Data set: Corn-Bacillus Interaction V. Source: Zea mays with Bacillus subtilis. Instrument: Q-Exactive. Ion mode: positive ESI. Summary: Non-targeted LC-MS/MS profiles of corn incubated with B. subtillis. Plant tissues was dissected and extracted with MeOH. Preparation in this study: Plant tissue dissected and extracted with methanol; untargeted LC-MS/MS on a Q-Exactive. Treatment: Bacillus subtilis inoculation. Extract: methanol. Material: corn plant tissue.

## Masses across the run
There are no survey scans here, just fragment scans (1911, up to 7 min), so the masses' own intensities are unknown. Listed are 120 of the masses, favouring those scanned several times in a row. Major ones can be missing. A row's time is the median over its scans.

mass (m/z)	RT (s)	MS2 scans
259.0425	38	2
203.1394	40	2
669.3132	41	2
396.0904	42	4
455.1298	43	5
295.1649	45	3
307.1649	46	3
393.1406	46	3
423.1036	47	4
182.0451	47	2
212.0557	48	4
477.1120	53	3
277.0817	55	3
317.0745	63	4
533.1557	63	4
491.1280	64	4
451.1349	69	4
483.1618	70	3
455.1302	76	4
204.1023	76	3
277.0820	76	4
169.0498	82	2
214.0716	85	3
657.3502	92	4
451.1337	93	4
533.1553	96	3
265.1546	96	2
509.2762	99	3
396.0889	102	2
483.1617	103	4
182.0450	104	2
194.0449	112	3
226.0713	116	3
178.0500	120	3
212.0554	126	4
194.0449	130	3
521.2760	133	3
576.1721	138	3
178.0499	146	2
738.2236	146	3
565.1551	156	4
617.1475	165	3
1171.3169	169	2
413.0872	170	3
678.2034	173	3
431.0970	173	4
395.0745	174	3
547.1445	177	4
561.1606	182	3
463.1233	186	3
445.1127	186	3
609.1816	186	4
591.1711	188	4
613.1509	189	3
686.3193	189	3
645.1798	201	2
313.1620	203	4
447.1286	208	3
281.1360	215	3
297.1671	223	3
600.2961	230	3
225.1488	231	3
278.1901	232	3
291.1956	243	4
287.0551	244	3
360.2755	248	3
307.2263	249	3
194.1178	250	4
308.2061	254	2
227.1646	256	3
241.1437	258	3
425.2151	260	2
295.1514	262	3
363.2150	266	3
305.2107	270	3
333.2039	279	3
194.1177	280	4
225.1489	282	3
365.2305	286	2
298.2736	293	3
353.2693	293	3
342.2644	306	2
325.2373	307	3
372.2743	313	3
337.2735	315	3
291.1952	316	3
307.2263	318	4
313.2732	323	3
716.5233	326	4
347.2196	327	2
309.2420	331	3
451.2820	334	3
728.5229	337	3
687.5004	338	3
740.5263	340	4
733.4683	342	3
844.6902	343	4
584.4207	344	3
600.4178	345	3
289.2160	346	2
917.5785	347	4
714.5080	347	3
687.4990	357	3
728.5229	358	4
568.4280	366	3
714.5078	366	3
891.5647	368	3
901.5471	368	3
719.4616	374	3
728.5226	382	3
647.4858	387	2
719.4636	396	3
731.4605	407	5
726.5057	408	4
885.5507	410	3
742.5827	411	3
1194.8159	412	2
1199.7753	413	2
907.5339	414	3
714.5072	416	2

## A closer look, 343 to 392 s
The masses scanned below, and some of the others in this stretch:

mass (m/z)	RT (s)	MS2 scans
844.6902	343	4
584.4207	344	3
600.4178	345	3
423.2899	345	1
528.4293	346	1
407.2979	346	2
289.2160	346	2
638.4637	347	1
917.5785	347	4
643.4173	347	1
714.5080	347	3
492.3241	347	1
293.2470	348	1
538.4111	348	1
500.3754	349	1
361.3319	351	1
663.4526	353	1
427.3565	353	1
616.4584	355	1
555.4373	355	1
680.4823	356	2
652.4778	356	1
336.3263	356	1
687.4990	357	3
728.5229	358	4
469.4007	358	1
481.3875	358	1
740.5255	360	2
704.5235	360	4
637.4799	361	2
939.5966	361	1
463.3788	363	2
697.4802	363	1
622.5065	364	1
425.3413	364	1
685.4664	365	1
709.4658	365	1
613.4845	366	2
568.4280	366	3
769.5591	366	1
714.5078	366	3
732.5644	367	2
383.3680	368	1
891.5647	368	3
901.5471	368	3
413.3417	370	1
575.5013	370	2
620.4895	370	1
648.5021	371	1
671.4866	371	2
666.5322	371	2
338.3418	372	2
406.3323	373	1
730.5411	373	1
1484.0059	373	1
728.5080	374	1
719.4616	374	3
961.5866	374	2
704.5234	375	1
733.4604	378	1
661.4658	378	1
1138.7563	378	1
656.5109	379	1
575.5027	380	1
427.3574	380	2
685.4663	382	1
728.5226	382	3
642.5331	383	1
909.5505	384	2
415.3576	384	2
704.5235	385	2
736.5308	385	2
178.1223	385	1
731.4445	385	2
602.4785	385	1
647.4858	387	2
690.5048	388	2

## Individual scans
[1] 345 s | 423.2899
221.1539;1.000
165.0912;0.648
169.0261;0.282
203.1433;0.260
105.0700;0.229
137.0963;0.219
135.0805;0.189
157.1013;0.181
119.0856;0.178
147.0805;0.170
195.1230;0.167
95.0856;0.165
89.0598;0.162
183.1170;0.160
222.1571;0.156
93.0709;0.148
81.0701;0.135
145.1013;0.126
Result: Composition C28H39O3+; not identified further.
Assigned peaks: 221.1539 = C14H21O2+ | 203.1433 = C14H19O+ | 183.1170 = C14H15+ | 165.0912 = C10H13O2+ | 157.1013 = C12H13+ | 147.0805 = C10H11O+ | 145.1013 = C11H13+ | 137.0963 = C9H13O+ | 135.0805 = C9H11O+ | 119.0856 = C9H11+ | 105.0700 = C8H9+ | 95.0856 = C7H11+ | 93.0709 = C7H9+ | 81.0701 = C6H9+

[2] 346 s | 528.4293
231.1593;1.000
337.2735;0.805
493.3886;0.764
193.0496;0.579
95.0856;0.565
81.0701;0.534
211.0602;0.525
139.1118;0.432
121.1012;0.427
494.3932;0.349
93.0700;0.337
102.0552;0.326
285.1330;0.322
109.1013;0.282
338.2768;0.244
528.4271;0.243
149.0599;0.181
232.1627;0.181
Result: Low-mass fragments fit 139.1118 C9H15O+, 121.1012 C9H13+, 109.1013 C8H13+, 102.0552 C4H8NO2+, 95.0856 C7H11+, 93.0700 C7H9+, 81.0701 C6H9+.

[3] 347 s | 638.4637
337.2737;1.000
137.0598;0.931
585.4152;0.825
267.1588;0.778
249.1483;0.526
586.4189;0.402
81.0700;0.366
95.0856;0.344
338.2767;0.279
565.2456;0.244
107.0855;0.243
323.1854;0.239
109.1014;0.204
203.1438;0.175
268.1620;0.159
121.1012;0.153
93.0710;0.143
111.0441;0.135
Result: Ion formula probably C36H64NO8+.
Assigned peaks: 585.4152 = C36H57O6+ | 337.2737 = C21H37O3+ | 323.1854 = C18H27O5+ | 267.1588 = C15H23O4+ | 249.1483 = C15H21O3+ | 203.1438 = C14H19O+ | 137.0598 = C8H9O2+ | 121.1012 = C9H13+ | 111.0441 = C6H7O2+ | 109.1014 = C8H13+ | 107.0855 = C8H11+ | 95.0856 = C7H11+ | 81.0700 = C6H9+

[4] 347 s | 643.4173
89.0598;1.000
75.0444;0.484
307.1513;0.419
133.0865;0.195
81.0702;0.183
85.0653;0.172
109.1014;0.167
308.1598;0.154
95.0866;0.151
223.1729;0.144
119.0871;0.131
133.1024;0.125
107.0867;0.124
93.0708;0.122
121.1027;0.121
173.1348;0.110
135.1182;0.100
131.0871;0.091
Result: Ion formula probably C36H60NaO8+. Likely class: Prenol lipids.
Assigned peaks: 307.1513 = C15H24NaO5+ | 109.1014 = C8H13+ | 95.0866 = C7H11+ | 93.0708 = C7H9+ | 85.0653 = C5H9O+ | 81.0702 = C6H9+ | 75.0444 = C3H7O2+

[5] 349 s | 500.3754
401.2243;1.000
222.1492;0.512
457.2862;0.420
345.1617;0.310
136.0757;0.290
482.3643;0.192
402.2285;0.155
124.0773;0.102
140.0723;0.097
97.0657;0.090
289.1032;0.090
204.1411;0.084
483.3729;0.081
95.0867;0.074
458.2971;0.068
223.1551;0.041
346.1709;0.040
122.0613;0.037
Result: Losses from the precursor: H2O to 482.3643. Low-mass fragments fit 136.0757 C8H10NO+.

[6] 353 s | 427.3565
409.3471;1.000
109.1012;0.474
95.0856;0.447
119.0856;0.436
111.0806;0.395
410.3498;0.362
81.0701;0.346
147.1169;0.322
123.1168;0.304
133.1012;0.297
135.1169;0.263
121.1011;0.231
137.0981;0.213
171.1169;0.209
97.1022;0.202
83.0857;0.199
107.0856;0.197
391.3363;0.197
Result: Composition C29H47O2+; not identified further. Likely class: Steroids and steroid derivatives.
Assigned peaks: 409.3471 = C29H45O+ | 391.3363 = C29H43+ | 171.1169 = C13H15+ | 147.1169 = C11H15+ | 135.1169 = C10H15+ | 133.1012 = C10H13+ | 123.1168 = C9H15+ | 121.1011 = C9H13+ | 119.0856 = C9H11+ | 111.0806 = C7H11O+ | 109.1012 = C8H13+ | 107.0856 = C8H11+ | 97.1022 = C7H13+ | 95.0856 = C7H11+ | 83.0857 = C6H11+ | 81.0701 = C6H9+

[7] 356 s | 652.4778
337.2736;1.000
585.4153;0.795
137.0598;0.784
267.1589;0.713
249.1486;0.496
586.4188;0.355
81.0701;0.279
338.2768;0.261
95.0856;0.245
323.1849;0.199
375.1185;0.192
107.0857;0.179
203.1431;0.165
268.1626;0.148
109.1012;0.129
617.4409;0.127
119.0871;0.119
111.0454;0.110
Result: Ion C37H66NO8+, likely [M+NH4]+ of C37H62O8; structure open.
Assigned peaks: 617.4409 = C37H61O7+ | 585.4153 = C36H57O6+ | 337.2736 = C21H37O3+ | 323.1849 = C18H27O5+ | 267.1589 = C15H23O4+ | 249.1486 = C15H21O3+ | 203.1431 = C14H19O+ | 137.0598 = C8H9O2+ | 109.1012 = C8H13+ | 107.0857 = C8H11+ | 95.0856 = C7H11+ | 81.0701 = C6H9+

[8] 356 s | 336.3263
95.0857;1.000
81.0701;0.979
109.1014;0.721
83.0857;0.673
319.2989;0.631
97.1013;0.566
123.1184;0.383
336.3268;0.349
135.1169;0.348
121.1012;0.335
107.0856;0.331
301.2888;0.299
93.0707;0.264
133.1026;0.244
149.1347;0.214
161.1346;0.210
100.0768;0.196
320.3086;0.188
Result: Composition C22H42NO+; not identified further.
Assigned peaks: 336.3268 = C22H42NO+ (precursor) | 319.2989 = C22H39O+ | 301.2888 = C22H37+ | 135.1169 = C10H15+ | 121.1012 = C9H13+ | 109.1014 = C8H13+ | 107.0856 = C8H11+ | 97.1013 = C7H13+ | 95.0857 = C7H11+ | 93.0707 = C7H9+ | 83.0857 = C6H11+ | 81.0701 = C6H9+

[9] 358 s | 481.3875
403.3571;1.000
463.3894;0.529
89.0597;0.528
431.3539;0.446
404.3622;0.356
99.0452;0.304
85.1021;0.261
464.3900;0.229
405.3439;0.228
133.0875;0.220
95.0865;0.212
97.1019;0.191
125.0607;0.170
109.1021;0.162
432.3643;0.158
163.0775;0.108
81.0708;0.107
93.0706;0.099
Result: Low-mass fragments fit 97.1019 C7H13+, 93.0706 C7H9+, 89.0597 C4H9O2+.

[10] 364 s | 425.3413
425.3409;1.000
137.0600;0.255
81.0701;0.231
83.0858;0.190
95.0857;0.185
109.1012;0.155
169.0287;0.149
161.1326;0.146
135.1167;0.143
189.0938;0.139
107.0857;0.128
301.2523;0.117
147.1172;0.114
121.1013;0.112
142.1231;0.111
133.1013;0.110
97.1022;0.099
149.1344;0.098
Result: Composition C29H45O2+; not identified further. Likely class: Steroids and steroid derivatives.
Assigned peaks: 425.3409 = C29H45O2+ (precursor) | 301.2523 = C21H33O+ | 161.1326 = C12H17+ | 147.1172 = C11H15+ | 137.0600 = C8H9O2+ | 135.1167 = C10H15+ | 133.1013 = C10H13+ | 121.1013 = C9H13+ | 109.1012 = C8H13+ | 107.0857 = C8H11+ | 97.1022 = C7H13+ | 95.0857 = C7H11+ | 83.0858 = C6H11+ | 81.0701 = C6H9+

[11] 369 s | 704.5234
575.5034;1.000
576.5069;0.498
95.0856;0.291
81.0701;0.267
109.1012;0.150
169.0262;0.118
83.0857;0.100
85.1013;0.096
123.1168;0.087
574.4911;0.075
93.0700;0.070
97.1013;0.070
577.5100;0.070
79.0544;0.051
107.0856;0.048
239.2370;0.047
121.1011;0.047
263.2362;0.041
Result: Ion C38H75NO8P+, likely [M+NH4]+ of C38H71O8P; structure open. Likely class: Glycerophospholipids.
Assigned peaks: 575.5034 = C37H67O4+ | 263.2362 = C18H31O+ | 239.2370 = C16H31O+ | 169.0262 = C4H10O5P+ | 123.1168 = C9H15+ | 121.1011 = C9H13+ | 109.1012 = C8H13+ | 107.0856 = C8H11+ | 97.1013 = C7H13+ | 95.0856 = C7H11+ | 93.0700 = C7H9+ | 85.1013 = C6H13+ | 83.0857 = C6H11+ | 81.0701 = C6H9+ | 79.0544 = C6H7+

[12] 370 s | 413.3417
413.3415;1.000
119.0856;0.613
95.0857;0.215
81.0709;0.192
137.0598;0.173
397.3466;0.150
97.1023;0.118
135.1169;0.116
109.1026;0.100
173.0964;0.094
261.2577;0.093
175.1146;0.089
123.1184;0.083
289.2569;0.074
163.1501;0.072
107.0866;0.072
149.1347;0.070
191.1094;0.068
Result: Composition C28H45O2+; not identified further.
Assigned peaks: 413.3415 = C28H45O2+ (precursor) | 261.2577 = C19H33+ | 173.0964 = C12H13O+ | 137.0598 = C8H9O2+ | 135.1169 = C10H15+ | 119.0856 = C9H11+ | 95.0857 = C7H11+
Possible structures for C28H44O2 [M+H]+ (probability): 1alpha-hydroxyvitamin D2, C=C1C(=CC=C2CCCC3(C)C2CCC3C(C)C=CC(C)C(C)C)CC(O)CC1O 0.46 | 25-hydroxyvitamin D2, C=C1CCC(O)CC1=CC=C1CCCC2(C)C1CCC2C(C)C=CC(C)C(C)(C)O 0.14 | CC(CCC(C)(O)C(C)C)C1CCC2C3CC=C4C=C(O)C=CC4(C)C3CCC12C 0.06 | something else 0.34

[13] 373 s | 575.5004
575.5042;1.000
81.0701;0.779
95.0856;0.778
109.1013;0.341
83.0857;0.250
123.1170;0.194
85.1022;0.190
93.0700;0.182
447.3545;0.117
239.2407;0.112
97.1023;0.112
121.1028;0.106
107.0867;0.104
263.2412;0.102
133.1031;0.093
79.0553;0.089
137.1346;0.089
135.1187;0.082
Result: Low-mass fragments fit 123.1170 C9H15+, 109.1013 C8H13+, 95.0856 C7H11+, 93.0700 C7H9+, 83.0857 C6H11+, 81.0701 C6H9+.

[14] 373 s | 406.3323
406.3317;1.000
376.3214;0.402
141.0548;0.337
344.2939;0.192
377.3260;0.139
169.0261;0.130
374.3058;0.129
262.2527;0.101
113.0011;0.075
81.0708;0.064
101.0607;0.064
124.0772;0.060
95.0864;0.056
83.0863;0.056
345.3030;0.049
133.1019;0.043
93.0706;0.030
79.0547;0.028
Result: Ion formula probably C25H44NO3+.
Assigned peaks: 406.3317 = C25H44NO3+ (precursor) | 376.3214 = C24H42NO2+ | 374.3058 = C24H40NO2+ | 345.3030 = C23H39NO+• | 344.2939 = C23H38NO+ | 262.2527 = C18H32N+ | 141.0548 = C7H9O3+ | 133.1019 = C10H13+ | 101.0607 = C5H9O2+ | 95.0864 = C7H11+ | 93.0706 = C7H9+ | 83.0863 = C6H11+ | 81.0708 = C6H9+ | 79.0547 = C6H7+

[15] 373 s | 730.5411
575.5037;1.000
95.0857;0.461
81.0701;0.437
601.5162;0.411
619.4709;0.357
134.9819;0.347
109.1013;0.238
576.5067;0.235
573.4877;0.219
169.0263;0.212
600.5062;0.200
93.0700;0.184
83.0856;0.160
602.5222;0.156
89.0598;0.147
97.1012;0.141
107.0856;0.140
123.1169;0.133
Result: Ion formula probably C40H77NO8P+. This scan alone may not settle the call.
Assigned peaks: 619.4709 = C34H68O7P+ | 575.5037 = C37H67O4+ | 573.4877 = C37H65O4+ | 169.0263 = C4H10O5P+ | 123.1169 = C9H15+ | 109.1013 = C8H13+ | 107.0856 = C8H11+ | 97.1012 = C7H13+ | 95.0857 = C7H11+ | 93.0700 = C7H9+ | 83.0856 = C6H11+ | 81.0701 = C6H9+

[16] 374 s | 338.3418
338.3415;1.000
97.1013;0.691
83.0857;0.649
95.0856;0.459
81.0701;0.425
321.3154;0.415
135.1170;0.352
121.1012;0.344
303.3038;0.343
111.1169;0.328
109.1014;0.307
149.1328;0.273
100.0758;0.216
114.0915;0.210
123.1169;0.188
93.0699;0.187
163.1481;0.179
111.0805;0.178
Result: Composition C22H44NO+; not identified further. Likely class: Fatty Acyls.
Assigned peaks: 338.3415 = C22H44NO+ (precursor) | 321.3154 = C22H41O+ | 303.3038 = C22H39+ | 163.1481 = C12H19+ | 149.1328 = C11H17+ | 135.1170 = C10H15+ | 123.1169 = C9H15+ | 121.1012 = C9H13+ | 114.0915 = C6H12NO+ | 111.1169 = C8H15+ | 111.0805 = C7H11O+ | 109.1014 = C8H13+ | 100.0758 = C5H10NO+ | 97.1013 = C7H13+ | 95.0856 = C7H11+ | 93.0699 = C7H9+ | 83.0857 = C6H11+ | 81.0701 = C6H9+

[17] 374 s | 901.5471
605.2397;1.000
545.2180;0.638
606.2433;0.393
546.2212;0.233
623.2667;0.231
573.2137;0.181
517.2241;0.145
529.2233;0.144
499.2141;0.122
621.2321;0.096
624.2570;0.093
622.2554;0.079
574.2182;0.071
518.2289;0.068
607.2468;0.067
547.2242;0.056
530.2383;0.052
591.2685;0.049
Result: Ion C55H73N4O7+, likely [M+H]+ of C55H72N4O7; structure open. Likely class: Tetrapyrroles and derivatives. This scan alone may not settle the call.
Assigned peaks: 622.2554 = C36H36N3O7+ | 621.2321 = C35H33N4O7+ | 605.2397 = C35H33N4O6+ | 573.2137 = C34H29N4O5+ | 545.2180 = C33H29N4O4+
Possible structures for C55H72N4O7 [M+H]+ (probability): C=Cc1c(C)c2cc3nc(c4c5[nH]c(cc6nc(cc1[nH]2)C(C=O)=C6CC)c(C)c5C(=O)C4(O)C(=O)OC)C(CCC(=O)OCC=C(C)CCCC(C)CCCC(C)CCCC(C)C)C3C 0.25 | something else 0.75

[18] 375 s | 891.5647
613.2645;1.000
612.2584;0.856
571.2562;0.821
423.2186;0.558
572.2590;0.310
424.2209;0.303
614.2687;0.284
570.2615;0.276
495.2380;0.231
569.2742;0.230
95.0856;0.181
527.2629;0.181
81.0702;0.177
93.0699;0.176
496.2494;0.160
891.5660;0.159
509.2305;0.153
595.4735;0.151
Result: Low-mass fragments fit 95.0856 C7H11+, 93.0699 C7H9+, 81.0702 C6H9+.

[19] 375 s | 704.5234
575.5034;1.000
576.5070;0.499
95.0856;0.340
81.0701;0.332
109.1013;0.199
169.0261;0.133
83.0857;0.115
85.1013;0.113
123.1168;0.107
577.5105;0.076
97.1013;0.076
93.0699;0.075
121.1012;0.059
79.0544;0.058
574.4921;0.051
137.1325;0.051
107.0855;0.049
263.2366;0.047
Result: [M+NH4]+ of C38H71O8P; a weak lead is CCCCCC=CCC=CCCCCCCCC(=O)OC(COC(=O)CCCCCCCCCCCCCCC)COP(=O)(O)OC or something close to it. Likely class: Glycerophospholipids.
Assigned peaks: 575.5034 = C37H67O4+ | 263.2366 = C18H31O+ | 169.0261 = C4H10O5P+ | 137.1325 = C10H17+ | 123.1168 = C9H15+ | 121.1012 = C9H13+ | 109.1013 = C8H13+ | 107.0855 = C8H11+ | 97.1013 = C7H13+ | 95.0856 = C7H11+ | 93.0699 = C7H9+ | 85.1013 = C6H13+ | 83.0857 = C6H11+ | 81.0701 = C6H9+ | 79.0544 = C6H7+

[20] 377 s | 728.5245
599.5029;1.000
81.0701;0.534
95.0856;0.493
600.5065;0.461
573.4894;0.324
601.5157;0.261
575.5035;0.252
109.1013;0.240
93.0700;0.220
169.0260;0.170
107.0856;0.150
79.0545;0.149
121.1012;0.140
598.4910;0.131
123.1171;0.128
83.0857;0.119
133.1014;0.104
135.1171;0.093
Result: Ion formula probably C40H75NO8P+.
Assigned peaks: 599.5029 = C39H67O4+ | 575.5035 = C37H67O4+ | 573.4894 = C37H65O4+ | 169.0260 = C4H10O5P+ | 135.1171 = C10H15+ | 133.1014 = C10H13+ | 123.1171 = C9H15+ | 121.1012 = C9H13+ | 109.1013 = C8H13+ | 107.0856 = C8H11+ | 95.0856 = C7H11+ | 93.0700 = C7H9+ | 83.0857 = C6H11+ | 81.0701 = C6H9+ | 79.0545 = C6H7+

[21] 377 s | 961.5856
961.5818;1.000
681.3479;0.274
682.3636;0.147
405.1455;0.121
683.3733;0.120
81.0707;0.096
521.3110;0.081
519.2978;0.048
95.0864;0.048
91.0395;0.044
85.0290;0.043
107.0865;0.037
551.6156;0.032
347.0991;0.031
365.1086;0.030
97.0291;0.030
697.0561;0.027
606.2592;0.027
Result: Ion formula probably C48H85N2O17+. This scan alone may not settle the call.
Assigned peaks: 961.5818 = C48H85N2O17+ (precursor) | 683.3733 = C34H55N2O12+ | 682.3636 = C31H56NO15+ | 606.2592 = C23H44NO17+ | 405.1455 = C23H21N2O5+ | 347.0991 = C14H19O10+ | 107.0865 = C8H11+ | 97.0291 = C5H5O2+ | 95.0864 = C7H11+ | 91.0395 = C3H7O3+ | 85.0290 = C4H5O2+ | 81.0707 = C6H9+

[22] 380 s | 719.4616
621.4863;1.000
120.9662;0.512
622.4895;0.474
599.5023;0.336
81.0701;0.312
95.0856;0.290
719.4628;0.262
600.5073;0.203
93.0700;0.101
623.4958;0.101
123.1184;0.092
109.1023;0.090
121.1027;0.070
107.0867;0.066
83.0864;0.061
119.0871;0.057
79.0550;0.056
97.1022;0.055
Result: Ion formula probably C39H69NaO8P+.
Assigned peaks: 719.4628 = C39H69NaO8P+ (precursor) | 621.4863 = C39H66NaO4+ | 599.5023 = C37H68NaO4+ | 97.1022 = C7H13+ | 95.0856 = C7H11+ | 93.0700 = C7H9+ | 83.0864 = C6H11+ | 81.0701 = C6H9+ | 79.0550 = C6H7+

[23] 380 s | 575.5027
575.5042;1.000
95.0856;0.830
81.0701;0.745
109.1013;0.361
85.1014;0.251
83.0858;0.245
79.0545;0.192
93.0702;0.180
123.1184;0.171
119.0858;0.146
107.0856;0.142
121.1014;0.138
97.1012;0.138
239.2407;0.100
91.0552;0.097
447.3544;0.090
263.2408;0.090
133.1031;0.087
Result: Ion formula probably C37H67O4+.
Assigned peaks: 575.5042 = C37H67O4+ (precursor) | 121.1014 = C9H13+ | 119.0858 = C9H11+ | 109.1013 = C8H13+ | 107.0856 = C8H11+ | 97.1012 = C7H13+ | 95.0856 = C7H11+ | 93.0702 = C7H9+ | 91.0552 = C7H7+ | 85.1014 = C6H13+ | 83.0858 = C6H11+ | 81.0701 = C6H9+ | 79.0545 = C6H7+

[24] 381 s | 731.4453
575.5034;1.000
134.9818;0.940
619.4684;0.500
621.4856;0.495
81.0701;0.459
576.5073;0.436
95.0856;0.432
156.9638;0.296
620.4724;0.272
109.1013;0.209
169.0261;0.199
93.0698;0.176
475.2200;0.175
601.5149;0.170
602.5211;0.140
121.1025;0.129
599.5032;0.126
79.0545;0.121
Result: Low-mass fragments fit 109.1013 C8H13+, 95.0856 C7H11+, 93.0698 C7H9+, 81.0701 C6H9+, 79.0545 C6H7+.

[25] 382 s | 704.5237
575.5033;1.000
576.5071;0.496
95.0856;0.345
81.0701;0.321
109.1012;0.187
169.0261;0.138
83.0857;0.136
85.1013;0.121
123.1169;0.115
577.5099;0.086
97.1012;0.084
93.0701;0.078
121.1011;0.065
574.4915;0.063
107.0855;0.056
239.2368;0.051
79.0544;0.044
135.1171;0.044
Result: [M+NH4]+ of C38H71O8P; a weak lead is CCCCCC=CCC=CCCCCCCCC(=O)OC(COC(=O)CCCCCCCCCCCCCCC)COP(=O)(O)OC or something close to it. Likely class: Glycerophospholipids.
Assigned peaks: 575.5033 = C37H67O4+ | 239.2368 = C16H31O+ | 169.0261 = C4H10O5P+ | 135.1171 = C10H15+ | 123.1169 = C9H15+ | 121.1011 = C9H13+ | 109.1012 = C8H13+ | 107.0855 = C8H11+ | 97.1012 = C7H13+ | 95.0856 = C7H11+ | 93.0701 = C7H9+ | 85.1013 = C6H13+ | 83.0857 = C6H11+ | 81.0701 = C6H9+ | 79.0544 = C6H7+

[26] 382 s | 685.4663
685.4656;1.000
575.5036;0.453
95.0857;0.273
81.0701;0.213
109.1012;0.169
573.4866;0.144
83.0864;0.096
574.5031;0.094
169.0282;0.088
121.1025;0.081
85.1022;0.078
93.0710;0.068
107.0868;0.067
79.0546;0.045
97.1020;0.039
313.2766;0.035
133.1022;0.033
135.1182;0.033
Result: Ion formula probably C41H65O8+. This ion alone may not settle the call.
Assigned peaks: 685.4656 = C41H65O8+ (precursor) | 133.1022 = C10H13+ | 109.1012 = C8H13+ | 97.1020 = C7H13+ | 95.0857 = C7H11+ | 85.1022 = C6H13+ | 83.0864 = C6H11+ | 81.0701 = C6H9+ | 79.0546 = C6H7+

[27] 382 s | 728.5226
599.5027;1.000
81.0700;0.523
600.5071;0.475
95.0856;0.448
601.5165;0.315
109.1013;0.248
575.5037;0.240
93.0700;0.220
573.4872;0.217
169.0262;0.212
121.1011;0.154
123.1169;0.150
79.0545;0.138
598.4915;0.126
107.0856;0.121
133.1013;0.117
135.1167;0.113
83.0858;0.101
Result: Likely CCCCCC=CCC=CCCCCCCCC(=O)OCC(COP(=O)(O)OC)OC(=O)CCCCCCCC=CCC=CCCCCC or a close isomer (C40H71O8P, [M+NH4]+).
Assigned peaks: 599.5027 = C39H67O4+ | 575.5037 = C37H67O4+ | 573.4872 = C37H65O4+ | 169.0262 = C4H10O5P+ | 135.1167 = C10H15+ | 133.1013 = C10H13+ | 123.1169 = C9H15+ | 121.1011 = C9H13+ | 109.1013 = C8H13+ | 107.0856 = C8H11+ | 95.0856 = C7H11+ | 93.0700 = C7H9+ | 83.0858 = C6H11+ | 81.0700 = C6H9+ | 79.0545 = C6H7+

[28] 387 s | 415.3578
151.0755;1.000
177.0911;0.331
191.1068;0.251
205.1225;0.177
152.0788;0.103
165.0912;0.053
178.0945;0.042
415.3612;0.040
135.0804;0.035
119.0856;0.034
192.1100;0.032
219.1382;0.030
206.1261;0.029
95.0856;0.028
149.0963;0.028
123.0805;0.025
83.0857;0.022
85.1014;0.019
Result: Ion formula probably C28H47O2+. Likely class: Prenol lipids.
Assigned peaks: 415.3612 = C28H47O2+ (precursor) | 205.1225 = C13H17O2+ | 191.1068 = C12H15O2+ | 177.0911 = C11H13O2+ | 165.0912 = C10H13O2+ | 151.0755 = C9H11O2+
Possible structures for C28H46O2 [M+H]+ (probability): CC(C)=CCCC(C)CCCC(C)CCCC1(C)CCc2cc(O)c(C)c(C)c2O1 0.28 | CC(C)=CCCC(C)CCCC(C)CCCC1(C)CCc2c(C)c(O)cc(C)c2O1 0.13 | something else 0.59

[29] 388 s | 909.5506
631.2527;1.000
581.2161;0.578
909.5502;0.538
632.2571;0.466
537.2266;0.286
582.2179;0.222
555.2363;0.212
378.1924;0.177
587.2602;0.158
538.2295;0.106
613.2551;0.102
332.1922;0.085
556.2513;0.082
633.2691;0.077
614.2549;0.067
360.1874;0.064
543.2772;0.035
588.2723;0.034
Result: Ion C55H74N4NaO6+, likely [M+Na]+ of C55H74N4O6; structure open. Likely class: Tetrapyrroles and derivatives. This ion alone may not settle the call.
Assigned peaks: 909.5502 = C55H74N4NaO6+ (precursor) | 614.2549 = C39H36NO6+ | 613.2551 = C38H38NaO6+ | 581.2161 = C34H30N4NaO4+ | 555.2363 = C33H32N4NaO3+ | 378.1924 = C20H28NO6+

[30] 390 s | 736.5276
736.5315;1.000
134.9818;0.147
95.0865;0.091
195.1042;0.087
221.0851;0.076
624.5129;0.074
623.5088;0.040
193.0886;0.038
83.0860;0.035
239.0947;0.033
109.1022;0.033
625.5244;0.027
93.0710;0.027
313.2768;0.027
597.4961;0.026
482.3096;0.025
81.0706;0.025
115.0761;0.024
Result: Low-mass fragments fit 115.0761 C6H11O2+, 83.0860 C6H11+, 81.0706 C6H9+.

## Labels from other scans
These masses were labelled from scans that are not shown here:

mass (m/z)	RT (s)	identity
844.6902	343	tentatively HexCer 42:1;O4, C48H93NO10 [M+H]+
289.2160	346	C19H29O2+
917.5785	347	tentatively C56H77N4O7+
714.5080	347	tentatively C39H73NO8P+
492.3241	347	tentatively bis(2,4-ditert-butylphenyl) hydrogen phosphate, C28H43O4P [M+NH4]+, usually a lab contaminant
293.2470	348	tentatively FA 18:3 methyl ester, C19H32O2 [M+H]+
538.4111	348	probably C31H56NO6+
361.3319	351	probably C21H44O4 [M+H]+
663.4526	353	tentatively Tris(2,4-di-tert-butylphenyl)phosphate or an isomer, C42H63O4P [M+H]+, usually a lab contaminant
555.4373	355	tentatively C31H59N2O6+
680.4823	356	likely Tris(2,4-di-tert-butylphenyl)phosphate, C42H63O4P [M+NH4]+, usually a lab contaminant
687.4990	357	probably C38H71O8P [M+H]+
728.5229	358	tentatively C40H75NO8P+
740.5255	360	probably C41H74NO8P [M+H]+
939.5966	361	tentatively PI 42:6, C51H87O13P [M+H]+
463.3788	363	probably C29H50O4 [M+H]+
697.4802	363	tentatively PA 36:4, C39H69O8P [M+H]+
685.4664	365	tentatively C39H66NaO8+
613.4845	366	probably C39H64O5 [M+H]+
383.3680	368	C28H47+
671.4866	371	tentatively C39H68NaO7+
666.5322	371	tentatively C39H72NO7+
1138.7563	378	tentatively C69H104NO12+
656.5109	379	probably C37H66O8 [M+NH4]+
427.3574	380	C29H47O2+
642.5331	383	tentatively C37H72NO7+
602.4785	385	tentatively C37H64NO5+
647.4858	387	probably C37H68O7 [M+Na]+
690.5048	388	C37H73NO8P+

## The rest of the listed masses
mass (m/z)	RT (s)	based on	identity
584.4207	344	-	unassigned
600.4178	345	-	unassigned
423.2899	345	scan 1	C28H39O3+
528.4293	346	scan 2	unassigned
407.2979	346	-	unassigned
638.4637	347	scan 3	tentatively C36H64NO8+
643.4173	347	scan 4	tentatively C36H60NaO8+
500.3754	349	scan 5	unassigned
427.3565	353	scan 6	C29H47O2+
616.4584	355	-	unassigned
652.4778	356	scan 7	probably C37H62O8 [M+NH4]+
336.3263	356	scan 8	C22H42NO+
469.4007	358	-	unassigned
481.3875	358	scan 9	unassigned
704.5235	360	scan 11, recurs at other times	probably C38H71O8P [M+NH4]+ (perhaps background, or a peak's tail)
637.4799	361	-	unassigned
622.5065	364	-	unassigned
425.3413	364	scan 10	C29H45O2+
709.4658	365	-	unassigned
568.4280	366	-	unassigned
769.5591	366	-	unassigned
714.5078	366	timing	probably [M+NH4]+ of the molecule that gives 697.4802 (tentatively PA 36:4)
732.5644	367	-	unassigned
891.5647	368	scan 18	unassigned
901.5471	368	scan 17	probably C55H72N4O7 [M+H]+
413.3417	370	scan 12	C28H45O2+
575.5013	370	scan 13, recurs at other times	unassigned (perhaps background, or a peak's tail)
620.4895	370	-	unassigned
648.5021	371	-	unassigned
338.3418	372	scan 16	C22H44NO+
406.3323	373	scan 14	tentatively C25H44NO3+
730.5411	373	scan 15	tentatively C40H77NO8P+
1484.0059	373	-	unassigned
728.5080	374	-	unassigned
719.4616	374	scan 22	tentatively C39H69NaO8P+
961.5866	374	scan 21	tentatively C48H85N2O17+
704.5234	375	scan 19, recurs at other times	tentatively CCCCCC=CCC=CCCCCCCCC(=O)OC(COC(=O)CCCCCCCCCCCCCCC)COP(=O)(O)OC or an isomer, C38H71O8P [M+NH4]+ (perhaps background, or a peak's tail)
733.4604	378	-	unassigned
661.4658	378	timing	probably [M+Na]+ of the molecule that gives 656.5109 (C37H66O8)
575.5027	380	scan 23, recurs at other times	tentatively C37H67O4+ (perhaps background, or a peak's tail)
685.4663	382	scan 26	tentatively C41H65O8+
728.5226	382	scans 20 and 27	likely CCCCCC=CCC=CCCCCCCCC(=O)OCC(COP(=O)(O)OC)OC(=O)CCCCCCCC=CCC=CCCCCC or an isomer, C40H71O8P [M+NH4]+
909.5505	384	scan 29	probably C55H74N4O6 [M+Na]+
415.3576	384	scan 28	tentatively C28H47O2+
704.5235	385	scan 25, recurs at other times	tentatively CCCCCC=CCC=CCCCCCCCC(=O)OC(COC(=O)CCCCCCCCCCCCCCC)COP(=O)(O)OC or an isomer, C38H71O8P [M+NH4]+ (perhaps background, or a peak's tail)
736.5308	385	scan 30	unassigned
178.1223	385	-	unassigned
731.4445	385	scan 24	unassigned

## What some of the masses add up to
- At 363 s, 2 masses probably come from one molecule, tentatively PA 36:4 (C39H69O8P): 697.4802 [M+H]+ and 714.5078 [M+NH4]+.
- At 379 s, 2 masses probably come from one molecule, C37H66O8: 656.5109 [M+NH4]+ and 661.4658 [M+Na]+.